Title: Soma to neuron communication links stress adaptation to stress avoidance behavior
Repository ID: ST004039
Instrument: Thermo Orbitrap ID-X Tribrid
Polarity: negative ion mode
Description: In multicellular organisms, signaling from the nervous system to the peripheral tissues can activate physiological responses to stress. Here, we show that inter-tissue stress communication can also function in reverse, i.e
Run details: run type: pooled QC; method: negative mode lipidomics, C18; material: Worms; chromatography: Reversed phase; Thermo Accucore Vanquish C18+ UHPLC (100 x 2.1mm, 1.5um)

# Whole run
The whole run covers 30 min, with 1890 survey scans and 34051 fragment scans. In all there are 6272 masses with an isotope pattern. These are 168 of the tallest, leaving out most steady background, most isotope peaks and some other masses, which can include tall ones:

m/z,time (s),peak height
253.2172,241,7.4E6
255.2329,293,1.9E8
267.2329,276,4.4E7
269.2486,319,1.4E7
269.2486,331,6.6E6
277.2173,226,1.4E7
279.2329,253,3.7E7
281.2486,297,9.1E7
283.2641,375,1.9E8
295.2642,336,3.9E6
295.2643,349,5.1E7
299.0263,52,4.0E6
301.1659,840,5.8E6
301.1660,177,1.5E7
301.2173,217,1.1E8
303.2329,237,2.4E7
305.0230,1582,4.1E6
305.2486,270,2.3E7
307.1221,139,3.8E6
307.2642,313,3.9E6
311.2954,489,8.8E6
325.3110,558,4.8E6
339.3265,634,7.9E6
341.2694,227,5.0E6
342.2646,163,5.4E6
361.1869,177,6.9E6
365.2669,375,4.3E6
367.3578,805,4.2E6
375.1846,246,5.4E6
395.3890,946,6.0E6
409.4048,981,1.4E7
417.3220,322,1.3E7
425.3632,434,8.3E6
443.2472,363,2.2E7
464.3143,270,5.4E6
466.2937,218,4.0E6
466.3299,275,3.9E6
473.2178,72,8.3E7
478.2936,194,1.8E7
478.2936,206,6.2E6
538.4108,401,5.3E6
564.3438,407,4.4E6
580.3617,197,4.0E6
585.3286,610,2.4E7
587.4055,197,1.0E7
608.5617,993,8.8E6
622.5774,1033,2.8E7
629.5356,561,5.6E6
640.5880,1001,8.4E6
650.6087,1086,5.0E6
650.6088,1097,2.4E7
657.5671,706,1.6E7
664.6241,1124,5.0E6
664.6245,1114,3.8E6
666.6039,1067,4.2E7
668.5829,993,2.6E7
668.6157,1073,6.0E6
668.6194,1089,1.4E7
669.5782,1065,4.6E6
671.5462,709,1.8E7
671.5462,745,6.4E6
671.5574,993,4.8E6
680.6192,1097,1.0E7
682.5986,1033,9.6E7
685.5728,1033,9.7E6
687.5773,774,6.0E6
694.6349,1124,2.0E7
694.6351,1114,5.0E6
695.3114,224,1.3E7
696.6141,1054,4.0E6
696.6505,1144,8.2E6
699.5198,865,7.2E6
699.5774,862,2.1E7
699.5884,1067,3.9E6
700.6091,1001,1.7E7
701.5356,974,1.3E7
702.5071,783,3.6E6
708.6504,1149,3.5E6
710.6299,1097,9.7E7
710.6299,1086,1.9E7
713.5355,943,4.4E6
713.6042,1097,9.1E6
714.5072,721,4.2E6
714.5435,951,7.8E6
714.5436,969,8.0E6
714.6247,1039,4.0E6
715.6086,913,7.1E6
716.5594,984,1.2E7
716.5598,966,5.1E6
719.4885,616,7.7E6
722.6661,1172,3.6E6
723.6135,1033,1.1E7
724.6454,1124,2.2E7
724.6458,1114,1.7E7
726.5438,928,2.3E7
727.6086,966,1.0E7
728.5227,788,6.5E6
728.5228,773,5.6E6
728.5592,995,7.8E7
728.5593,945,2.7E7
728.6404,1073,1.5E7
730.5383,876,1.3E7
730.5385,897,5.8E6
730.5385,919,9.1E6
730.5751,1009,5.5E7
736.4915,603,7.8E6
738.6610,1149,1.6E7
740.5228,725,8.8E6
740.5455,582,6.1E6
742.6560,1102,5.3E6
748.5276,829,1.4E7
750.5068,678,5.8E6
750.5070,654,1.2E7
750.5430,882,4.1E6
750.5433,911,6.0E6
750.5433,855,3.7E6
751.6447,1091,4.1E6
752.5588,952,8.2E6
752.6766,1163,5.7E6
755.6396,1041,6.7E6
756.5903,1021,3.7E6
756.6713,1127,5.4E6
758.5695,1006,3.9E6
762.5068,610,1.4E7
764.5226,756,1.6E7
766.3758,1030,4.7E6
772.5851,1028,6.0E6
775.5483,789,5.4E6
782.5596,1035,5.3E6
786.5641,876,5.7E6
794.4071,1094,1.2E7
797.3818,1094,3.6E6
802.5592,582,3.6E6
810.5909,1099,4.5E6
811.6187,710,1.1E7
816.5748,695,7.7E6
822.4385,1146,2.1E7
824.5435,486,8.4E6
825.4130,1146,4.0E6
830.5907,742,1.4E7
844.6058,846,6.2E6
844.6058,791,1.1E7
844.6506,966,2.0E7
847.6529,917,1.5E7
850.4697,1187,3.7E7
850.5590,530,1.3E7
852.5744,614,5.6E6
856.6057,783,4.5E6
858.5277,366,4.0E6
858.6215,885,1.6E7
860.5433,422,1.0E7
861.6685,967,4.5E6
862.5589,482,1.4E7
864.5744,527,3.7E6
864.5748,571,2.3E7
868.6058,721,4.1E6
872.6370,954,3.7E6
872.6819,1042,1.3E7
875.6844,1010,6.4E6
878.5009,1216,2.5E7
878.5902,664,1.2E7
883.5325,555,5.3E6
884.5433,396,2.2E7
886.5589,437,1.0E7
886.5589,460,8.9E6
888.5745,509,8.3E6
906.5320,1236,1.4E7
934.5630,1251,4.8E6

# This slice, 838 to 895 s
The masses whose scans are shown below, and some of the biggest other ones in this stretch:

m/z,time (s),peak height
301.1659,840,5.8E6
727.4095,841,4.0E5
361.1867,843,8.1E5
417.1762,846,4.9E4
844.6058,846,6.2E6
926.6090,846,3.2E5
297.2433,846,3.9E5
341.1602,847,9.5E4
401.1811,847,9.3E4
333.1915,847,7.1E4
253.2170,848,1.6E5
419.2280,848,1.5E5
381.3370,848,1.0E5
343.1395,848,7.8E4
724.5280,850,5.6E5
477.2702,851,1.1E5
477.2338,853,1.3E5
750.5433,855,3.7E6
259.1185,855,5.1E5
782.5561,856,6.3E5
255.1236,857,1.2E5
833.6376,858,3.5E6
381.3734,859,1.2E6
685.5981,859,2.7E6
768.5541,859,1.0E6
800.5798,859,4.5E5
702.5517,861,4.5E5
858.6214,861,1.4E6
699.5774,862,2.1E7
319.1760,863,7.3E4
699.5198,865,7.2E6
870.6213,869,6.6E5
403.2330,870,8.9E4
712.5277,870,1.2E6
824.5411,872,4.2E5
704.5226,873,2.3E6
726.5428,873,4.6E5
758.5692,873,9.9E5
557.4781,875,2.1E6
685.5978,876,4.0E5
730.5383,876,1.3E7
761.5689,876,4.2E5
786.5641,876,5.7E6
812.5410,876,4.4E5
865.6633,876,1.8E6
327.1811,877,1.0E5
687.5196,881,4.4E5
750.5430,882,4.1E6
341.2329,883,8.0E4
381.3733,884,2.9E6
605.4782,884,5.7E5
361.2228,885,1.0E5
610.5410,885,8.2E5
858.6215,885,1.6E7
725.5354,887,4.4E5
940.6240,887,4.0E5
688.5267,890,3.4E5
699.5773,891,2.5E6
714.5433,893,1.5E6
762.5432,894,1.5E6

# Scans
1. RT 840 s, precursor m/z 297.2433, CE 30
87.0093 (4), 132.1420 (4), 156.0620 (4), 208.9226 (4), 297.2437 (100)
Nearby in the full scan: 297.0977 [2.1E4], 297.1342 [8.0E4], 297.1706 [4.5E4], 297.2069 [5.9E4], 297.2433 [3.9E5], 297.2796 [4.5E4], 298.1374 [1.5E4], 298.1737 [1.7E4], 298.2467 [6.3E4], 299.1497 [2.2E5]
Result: The ion is C18H33O3-. A better scan would help confirm this.

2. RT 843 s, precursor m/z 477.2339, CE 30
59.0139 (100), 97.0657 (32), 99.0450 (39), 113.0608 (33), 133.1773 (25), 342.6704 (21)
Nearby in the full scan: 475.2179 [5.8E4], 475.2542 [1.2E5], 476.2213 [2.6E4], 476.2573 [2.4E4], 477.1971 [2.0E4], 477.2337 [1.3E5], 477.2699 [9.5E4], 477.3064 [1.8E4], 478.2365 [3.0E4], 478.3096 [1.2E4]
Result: Tentative composition C22H37O11-. (p = 0.62) The spectrum may be mixed.
Fragment ions:
  m/z 59.0139 C2H3O2-
  m/z 97.0657 C6H9O-
  m/z 99.0450 C5H7O2-
  m/z 113.0608 C6H9O2-

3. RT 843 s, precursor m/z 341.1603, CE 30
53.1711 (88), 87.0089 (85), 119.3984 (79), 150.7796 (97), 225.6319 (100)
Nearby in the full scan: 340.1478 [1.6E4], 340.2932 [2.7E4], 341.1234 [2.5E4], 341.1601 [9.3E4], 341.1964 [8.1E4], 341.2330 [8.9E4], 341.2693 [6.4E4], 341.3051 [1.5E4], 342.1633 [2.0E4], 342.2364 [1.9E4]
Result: The ion is C17H25O7-. A better scan would help confirm this. Some main peaks are unassigned, so the spectrum may be mixed. The spectrum may be mixed.

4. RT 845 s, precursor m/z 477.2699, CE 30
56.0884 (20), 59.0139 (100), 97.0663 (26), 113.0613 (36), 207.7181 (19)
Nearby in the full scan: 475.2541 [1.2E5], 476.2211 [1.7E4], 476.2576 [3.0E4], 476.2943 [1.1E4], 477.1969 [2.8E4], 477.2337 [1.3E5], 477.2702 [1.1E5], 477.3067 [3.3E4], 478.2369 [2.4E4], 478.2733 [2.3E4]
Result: The ion is C23H41O10-. This ion alone may not settle the call. (p = 0.90) The spectrum may be mixed.
Fragment ions:
  m/z 59.0139 C2H3O2-
  m/z 97.0663 C6H9O-
  m/z 113.0613 C6H9O2-

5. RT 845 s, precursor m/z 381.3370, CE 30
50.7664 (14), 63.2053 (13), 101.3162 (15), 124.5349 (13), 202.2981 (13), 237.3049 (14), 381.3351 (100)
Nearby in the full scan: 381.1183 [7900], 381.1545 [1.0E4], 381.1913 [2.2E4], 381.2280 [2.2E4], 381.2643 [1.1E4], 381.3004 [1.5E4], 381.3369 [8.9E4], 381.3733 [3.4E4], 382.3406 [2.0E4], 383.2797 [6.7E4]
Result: Tentative composition C24H45O3-. A better scan would help confirm this. The spectrum may be mixed.

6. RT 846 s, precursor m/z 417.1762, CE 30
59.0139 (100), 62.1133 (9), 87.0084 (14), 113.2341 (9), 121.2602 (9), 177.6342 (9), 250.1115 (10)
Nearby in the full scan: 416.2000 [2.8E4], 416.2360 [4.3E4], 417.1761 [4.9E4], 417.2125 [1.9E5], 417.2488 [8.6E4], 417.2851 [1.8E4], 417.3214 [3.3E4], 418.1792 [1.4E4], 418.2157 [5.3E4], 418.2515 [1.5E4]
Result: The ion is C19H29O10-. (p = 0.90) The spectrum may be mixed.
Fragment ions:
  m/z 59.0139 C2H3O2-
  m/z 87.0084 C3H3O3-

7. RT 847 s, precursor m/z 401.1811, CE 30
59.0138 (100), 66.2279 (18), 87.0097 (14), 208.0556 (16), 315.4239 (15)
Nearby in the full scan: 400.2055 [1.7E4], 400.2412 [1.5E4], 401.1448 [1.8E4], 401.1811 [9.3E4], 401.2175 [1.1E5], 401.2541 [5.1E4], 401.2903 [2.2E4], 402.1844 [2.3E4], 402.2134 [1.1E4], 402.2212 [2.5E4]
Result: Tentative composition C19H29O9-. (p = 0.85) The spectrum may be mixed.
Fragment ions:
  m/z 59.0138 C2H3O2-
  m/z 87.0097 C3H3O3-

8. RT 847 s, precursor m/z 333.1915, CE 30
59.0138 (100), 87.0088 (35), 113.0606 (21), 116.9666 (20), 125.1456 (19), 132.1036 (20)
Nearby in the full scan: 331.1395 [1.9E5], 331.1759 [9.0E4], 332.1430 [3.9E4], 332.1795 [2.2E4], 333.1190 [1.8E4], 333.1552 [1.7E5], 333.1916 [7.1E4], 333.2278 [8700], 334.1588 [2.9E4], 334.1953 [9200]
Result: The ion is C16H29O7-. A better scan would help confirm this. (p = 0.91) The spectrum may be mixed.
Fragment ions:
  m/z 59.0138 C2H3O2-
  m/z 87.0088 C3H3O3-
  m/z 113.0606 C6H9O2-

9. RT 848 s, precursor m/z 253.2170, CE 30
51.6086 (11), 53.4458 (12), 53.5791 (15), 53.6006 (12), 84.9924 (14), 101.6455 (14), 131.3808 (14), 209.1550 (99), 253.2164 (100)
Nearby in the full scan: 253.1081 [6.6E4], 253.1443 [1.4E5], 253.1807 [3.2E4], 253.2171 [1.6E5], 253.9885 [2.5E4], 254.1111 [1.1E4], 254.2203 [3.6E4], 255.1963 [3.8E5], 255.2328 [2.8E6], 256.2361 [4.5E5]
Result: The ion is C16H29O2-. A better scan would help confirm this. (p = 0.98) The spectrum may be mixed.
Fragment ions:
  m/z 209.1550 C13H21O2-
  m/z 253.2164 C16H29O2- (precursor)

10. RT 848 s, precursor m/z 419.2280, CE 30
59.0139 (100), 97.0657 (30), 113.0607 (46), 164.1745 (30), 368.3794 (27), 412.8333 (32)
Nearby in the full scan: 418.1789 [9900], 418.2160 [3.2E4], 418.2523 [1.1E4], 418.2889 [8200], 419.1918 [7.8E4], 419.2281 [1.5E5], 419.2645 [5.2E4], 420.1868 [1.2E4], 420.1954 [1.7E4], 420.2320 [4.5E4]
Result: Tentative composition C20H35O9-. A better scan would help confirm this. (p = 0.78).
Fragment ions:
  m/z 59.0139 C2H3O2-
  m/z 97.0657 C6H9O-
  m/z 113.0607 C6H9O2-

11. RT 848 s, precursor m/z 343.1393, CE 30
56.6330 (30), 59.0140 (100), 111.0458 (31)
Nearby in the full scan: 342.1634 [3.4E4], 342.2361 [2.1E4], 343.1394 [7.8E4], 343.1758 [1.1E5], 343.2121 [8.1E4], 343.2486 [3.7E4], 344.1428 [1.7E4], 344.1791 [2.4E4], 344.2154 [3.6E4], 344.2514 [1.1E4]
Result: The ion is C16H23O8-. (p = 0.94) The spectrum may be mixed.
Fragment ions:
  m/z 59.0140 C2H3O2-
  m/z 111.0458 C6H7O2-

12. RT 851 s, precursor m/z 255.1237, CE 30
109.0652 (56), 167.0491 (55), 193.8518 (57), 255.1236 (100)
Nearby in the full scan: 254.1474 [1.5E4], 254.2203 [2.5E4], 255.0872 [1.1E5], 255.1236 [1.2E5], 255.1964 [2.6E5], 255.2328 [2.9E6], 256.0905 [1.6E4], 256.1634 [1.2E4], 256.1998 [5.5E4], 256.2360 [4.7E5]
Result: The ion is C13H19O5-. A better scan would help confirm this. The spectrum may be mixed.

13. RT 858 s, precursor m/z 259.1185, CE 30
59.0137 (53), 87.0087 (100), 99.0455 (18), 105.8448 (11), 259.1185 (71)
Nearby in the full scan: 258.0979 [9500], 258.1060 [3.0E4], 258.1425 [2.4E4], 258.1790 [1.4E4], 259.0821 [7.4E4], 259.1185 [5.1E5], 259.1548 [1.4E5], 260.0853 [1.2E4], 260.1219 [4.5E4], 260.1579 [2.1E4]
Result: C12H19O6-; most likely C11H18O4 as [M+HCOO]-. No structure assigned. (p = 0.80).
Fragment ions:
  m/z 59.0137 C2H3O2-
  m/z 87.0087 C3H3O3-
  m/z 99.0455 C5H7O2-
  m/z 259.1185 C12H19O6- (precursor)

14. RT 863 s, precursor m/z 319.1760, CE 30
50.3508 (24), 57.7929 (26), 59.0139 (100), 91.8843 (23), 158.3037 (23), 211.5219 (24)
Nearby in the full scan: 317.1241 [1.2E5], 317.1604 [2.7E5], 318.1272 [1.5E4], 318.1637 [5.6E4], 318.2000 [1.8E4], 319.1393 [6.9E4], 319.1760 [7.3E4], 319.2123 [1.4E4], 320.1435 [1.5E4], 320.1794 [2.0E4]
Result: Tentative composition C15H27O7-. A better scan would help confirm this. Some main peaks are unassigned, so the spectrum may be mixed. The spectrum may be mixed.

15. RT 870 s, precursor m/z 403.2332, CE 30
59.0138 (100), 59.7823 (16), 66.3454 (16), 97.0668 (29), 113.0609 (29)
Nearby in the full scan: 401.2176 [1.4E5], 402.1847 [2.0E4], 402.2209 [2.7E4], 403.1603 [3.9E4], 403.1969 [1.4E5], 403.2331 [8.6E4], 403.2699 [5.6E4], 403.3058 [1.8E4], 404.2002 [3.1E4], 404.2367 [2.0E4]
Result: The ion is C20H35O8-. (p = 0.98) The spectrum may be mixed.
Fragment ions:
  m/z 59.0138 C2H3O2-
  m/z 97.0668 C6H9O-
  m/z 113.0609 C6H9O2-

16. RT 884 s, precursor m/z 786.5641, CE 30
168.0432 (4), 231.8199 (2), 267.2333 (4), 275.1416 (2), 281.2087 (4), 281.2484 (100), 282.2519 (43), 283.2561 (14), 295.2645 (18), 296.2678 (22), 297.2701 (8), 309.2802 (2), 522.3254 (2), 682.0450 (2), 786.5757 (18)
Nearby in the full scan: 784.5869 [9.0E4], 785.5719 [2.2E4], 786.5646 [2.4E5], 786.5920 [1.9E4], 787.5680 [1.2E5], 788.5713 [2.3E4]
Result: Tentative composition C43H81NO9P-. This ion alone may not settle the call. (p = 0.89).
Fragment ions:
  m/z 168.0432 C4H11NO4P-
  m/z 267.2333 C17H31O2-
  m/z 281.2484 C18H33O2-
  m/z 295.2645 C19H35O2-

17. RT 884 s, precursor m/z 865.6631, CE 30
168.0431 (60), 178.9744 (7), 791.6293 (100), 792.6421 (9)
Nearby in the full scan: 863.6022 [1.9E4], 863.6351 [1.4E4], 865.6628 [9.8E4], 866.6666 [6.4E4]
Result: A weak lead: SM 39:0;O4, C44H91N2O8P, [M+CH3COO]-. (p = 0.75).
Fragment ions:
  m/z 168.0431 C4H11NO4P-
  m/z 178.9744 C4H4O6P-
  m/z 791.6293 C43H88N2O8P-

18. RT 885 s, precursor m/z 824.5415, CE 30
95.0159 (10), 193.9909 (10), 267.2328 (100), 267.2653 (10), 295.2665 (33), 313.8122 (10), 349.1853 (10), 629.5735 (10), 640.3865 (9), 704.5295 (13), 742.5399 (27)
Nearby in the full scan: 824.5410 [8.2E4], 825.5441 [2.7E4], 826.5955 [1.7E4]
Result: Tentatively CCCCCCCCC=CCCCCCCCC(=O)OCC(COP(=O)(O)OCCNC)OC(=O)CCCCCCCC=CCCCCCCCC or a related isomer (C42H80NO8P, [M-H+HCOONa]-). This ion alone may not settle the call. (p = 0.68).
Fragment ions:
  m/z 267.2328 C17H31O2-
  m/z 629.5735 C38H77O6-
  m/z 742.5399 C41H77NO8P-

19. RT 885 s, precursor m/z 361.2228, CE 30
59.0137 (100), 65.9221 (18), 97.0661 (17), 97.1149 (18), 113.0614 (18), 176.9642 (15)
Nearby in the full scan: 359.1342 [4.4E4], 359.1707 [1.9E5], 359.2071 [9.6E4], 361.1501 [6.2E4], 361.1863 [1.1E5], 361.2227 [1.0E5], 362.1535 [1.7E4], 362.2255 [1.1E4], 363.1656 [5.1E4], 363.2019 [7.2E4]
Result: Tentative composition C18H33O7-. (p = 0.85) The spectrum may be mixed.
Fragment ions:
  m/z 59.0137 C2H3O2-
  m/z 97.0661 C6H9O-
  m/z 113.0614 C6H9O2-

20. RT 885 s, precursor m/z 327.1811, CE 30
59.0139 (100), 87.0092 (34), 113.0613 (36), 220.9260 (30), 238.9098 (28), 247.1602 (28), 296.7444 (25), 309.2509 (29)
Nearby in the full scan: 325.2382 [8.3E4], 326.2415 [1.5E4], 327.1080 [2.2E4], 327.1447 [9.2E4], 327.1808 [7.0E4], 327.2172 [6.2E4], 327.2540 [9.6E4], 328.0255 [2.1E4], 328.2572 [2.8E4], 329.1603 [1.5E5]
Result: Tentative composition C17H27O6-. A better scan would help confirm this. (p = 0.90) The spectrum may be mixed.
Fragment ions:
  m/z 59.0139 C2H3O2-
  m/z 87.0092 C3H3O3-
  m/z 113.0613 C6H9O2-

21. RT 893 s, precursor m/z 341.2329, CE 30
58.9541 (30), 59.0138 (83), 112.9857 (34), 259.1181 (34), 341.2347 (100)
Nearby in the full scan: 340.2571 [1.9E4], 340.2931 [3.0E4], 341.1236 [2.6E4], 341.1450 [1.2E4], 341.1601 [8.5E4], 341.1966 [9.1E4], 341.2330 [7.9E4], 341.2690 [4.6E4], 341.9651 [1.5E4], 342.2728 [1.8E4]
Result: Tentative composition C19H33O5-. The spectrum may be mixed.

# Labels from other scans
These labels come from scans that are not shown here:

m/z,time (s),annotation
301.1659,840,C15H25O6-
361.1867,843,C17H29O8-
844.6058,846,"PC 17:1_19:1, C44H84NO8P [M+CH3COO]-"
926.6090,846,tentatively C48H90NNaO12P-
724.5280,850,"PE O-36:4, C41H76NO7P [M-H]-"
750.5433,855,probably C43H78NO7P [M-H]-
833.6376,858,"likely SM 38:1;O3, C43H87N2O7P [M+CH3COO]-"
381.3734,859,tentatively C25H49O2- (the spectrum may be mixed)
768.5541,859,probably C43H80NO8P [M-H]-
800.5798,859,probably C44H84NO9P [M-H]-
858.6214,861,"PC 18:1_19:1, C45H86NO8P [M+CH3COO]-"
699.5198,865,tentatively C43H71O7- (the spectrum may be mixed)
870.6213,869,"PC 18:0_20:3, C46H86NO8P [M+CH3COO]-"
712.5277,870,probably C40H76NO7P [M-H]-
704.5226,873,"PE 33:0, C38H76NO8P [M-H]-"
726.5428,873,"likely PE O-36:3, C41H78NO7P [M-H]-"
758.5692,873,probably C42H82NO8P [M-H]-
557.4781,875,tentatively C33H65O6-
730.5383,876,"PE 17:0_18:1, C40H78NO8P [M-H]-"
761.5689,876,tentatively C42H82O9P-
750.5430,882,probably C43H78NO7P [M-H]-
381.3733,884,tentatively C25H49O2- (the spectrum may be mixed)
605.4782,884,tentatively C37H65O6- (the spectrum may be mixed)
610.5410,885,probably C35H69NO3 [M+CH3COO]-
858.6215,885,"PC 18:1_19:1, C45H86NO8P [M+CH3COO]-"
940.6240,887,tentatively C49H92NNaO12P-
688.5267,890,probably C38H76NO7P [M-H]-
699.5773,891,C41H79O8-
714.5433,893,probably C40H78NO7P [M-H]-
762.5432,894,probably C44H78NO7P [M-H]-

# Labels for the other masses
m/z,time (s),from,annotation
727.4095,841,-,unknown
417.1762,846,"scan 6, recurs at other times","C19H29O10- (the spectrum may be mixed) (perhaps background, or a peak's tail)"
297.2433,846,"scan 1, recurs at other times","probably C18H33O3- (perhaps background, or a peak's tail)"
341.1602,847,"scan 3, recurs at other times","probably C17H25O7- (the spectrum may be mixed) (perhaps background, or a peak's tail)"
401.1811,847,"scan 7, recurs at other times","tentatively C19H29O9- (the spectrum may be mixed) (perhaps background, or a peak's tail)"
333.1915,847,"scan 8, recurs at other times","probably C16H29O7- (the spectrum may be mixed) (perhaps background, or a peak's tail)"
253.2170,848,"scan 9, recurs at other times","probably C16H29O2- (the spectrum may be mixed) (perhaps background, or a peak's tail)"
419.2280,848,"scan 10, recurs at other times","tentatively C20H35O9- (perhaps background, or a peak's tail)"
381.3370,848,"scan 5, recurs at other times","tentatively C24H45O3- (the spectrum may be mixed) (perhaps background, or a peak's tail)"
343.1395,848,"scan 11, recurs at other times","C16H23O8- (the spectrum may be mixed) (perhaps background, or a peak's tail)"
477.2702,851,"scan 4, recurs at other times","probably C23H41O10- (the spectrum may be mixed) (perhaps background, or a peak's tail)"
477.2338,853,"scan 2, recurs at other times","tentatively C22H37O11- (the spectrum may be mixed) (perhaps background, or a peak's tail)"
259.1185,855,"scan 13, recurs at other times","probably C11H18O4 [M+HCOO]- (perhaps background, or a peak's tail)"
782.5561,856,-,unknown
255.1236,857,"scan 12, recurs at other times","probably C13H19O5- (the spectrum may be mixed) (perhaps background, or a peak's tail)"
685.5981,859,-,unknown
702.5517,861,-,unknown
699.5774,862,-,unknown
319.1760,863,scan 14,tentatively C15H27O7- (the spectrum may be mixed)
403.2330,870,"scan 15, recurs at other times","C20H35O8- (the spectrum may be mixed) (perhaps background, or a peak's tail)"
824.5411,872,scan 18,"tentatively CCCCCCCCC=CCCCCCCCC(=O)OCC(COP(=O)(O)OCCNC)OC(=O)CCCCCCCC=CCCCCCCCC or an isomer, C42H80NO8P [M-H+HCOONa]-"
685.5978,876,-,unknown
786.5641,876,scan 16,tentatively C43H81NO9P-
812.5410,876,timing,probably [M-H+CH3COONa]- of the molecule that gives 730.5383 (PE 17:0_18:1)
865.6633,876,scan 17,"tentatively SM 39:0;O4, C44H91N2O8P [M+CH3COO]-"
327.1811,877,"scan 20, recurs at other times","tentatively C17H27O6- (the spectrum may be mixed) (perhaps background, or a peak's tail)"
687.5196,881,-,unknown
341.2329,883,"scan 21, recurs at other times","tentatively C19H33O5- (the spectrum may be mixed) (perhaps background, or a peak's tail)"
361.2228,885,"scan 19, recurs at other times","tentatively C18H33O7- (the spectrum may be mixed) (perhaps background, or a peak's tail)"
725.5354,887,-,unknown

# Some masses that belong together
- At 876 s, 2 masses probably come from one molecule, PE 17:0_18:1 (C40H78NO8P): 730.5383 [M-H]- and 812.5410 [M-H+CH3COONa]-.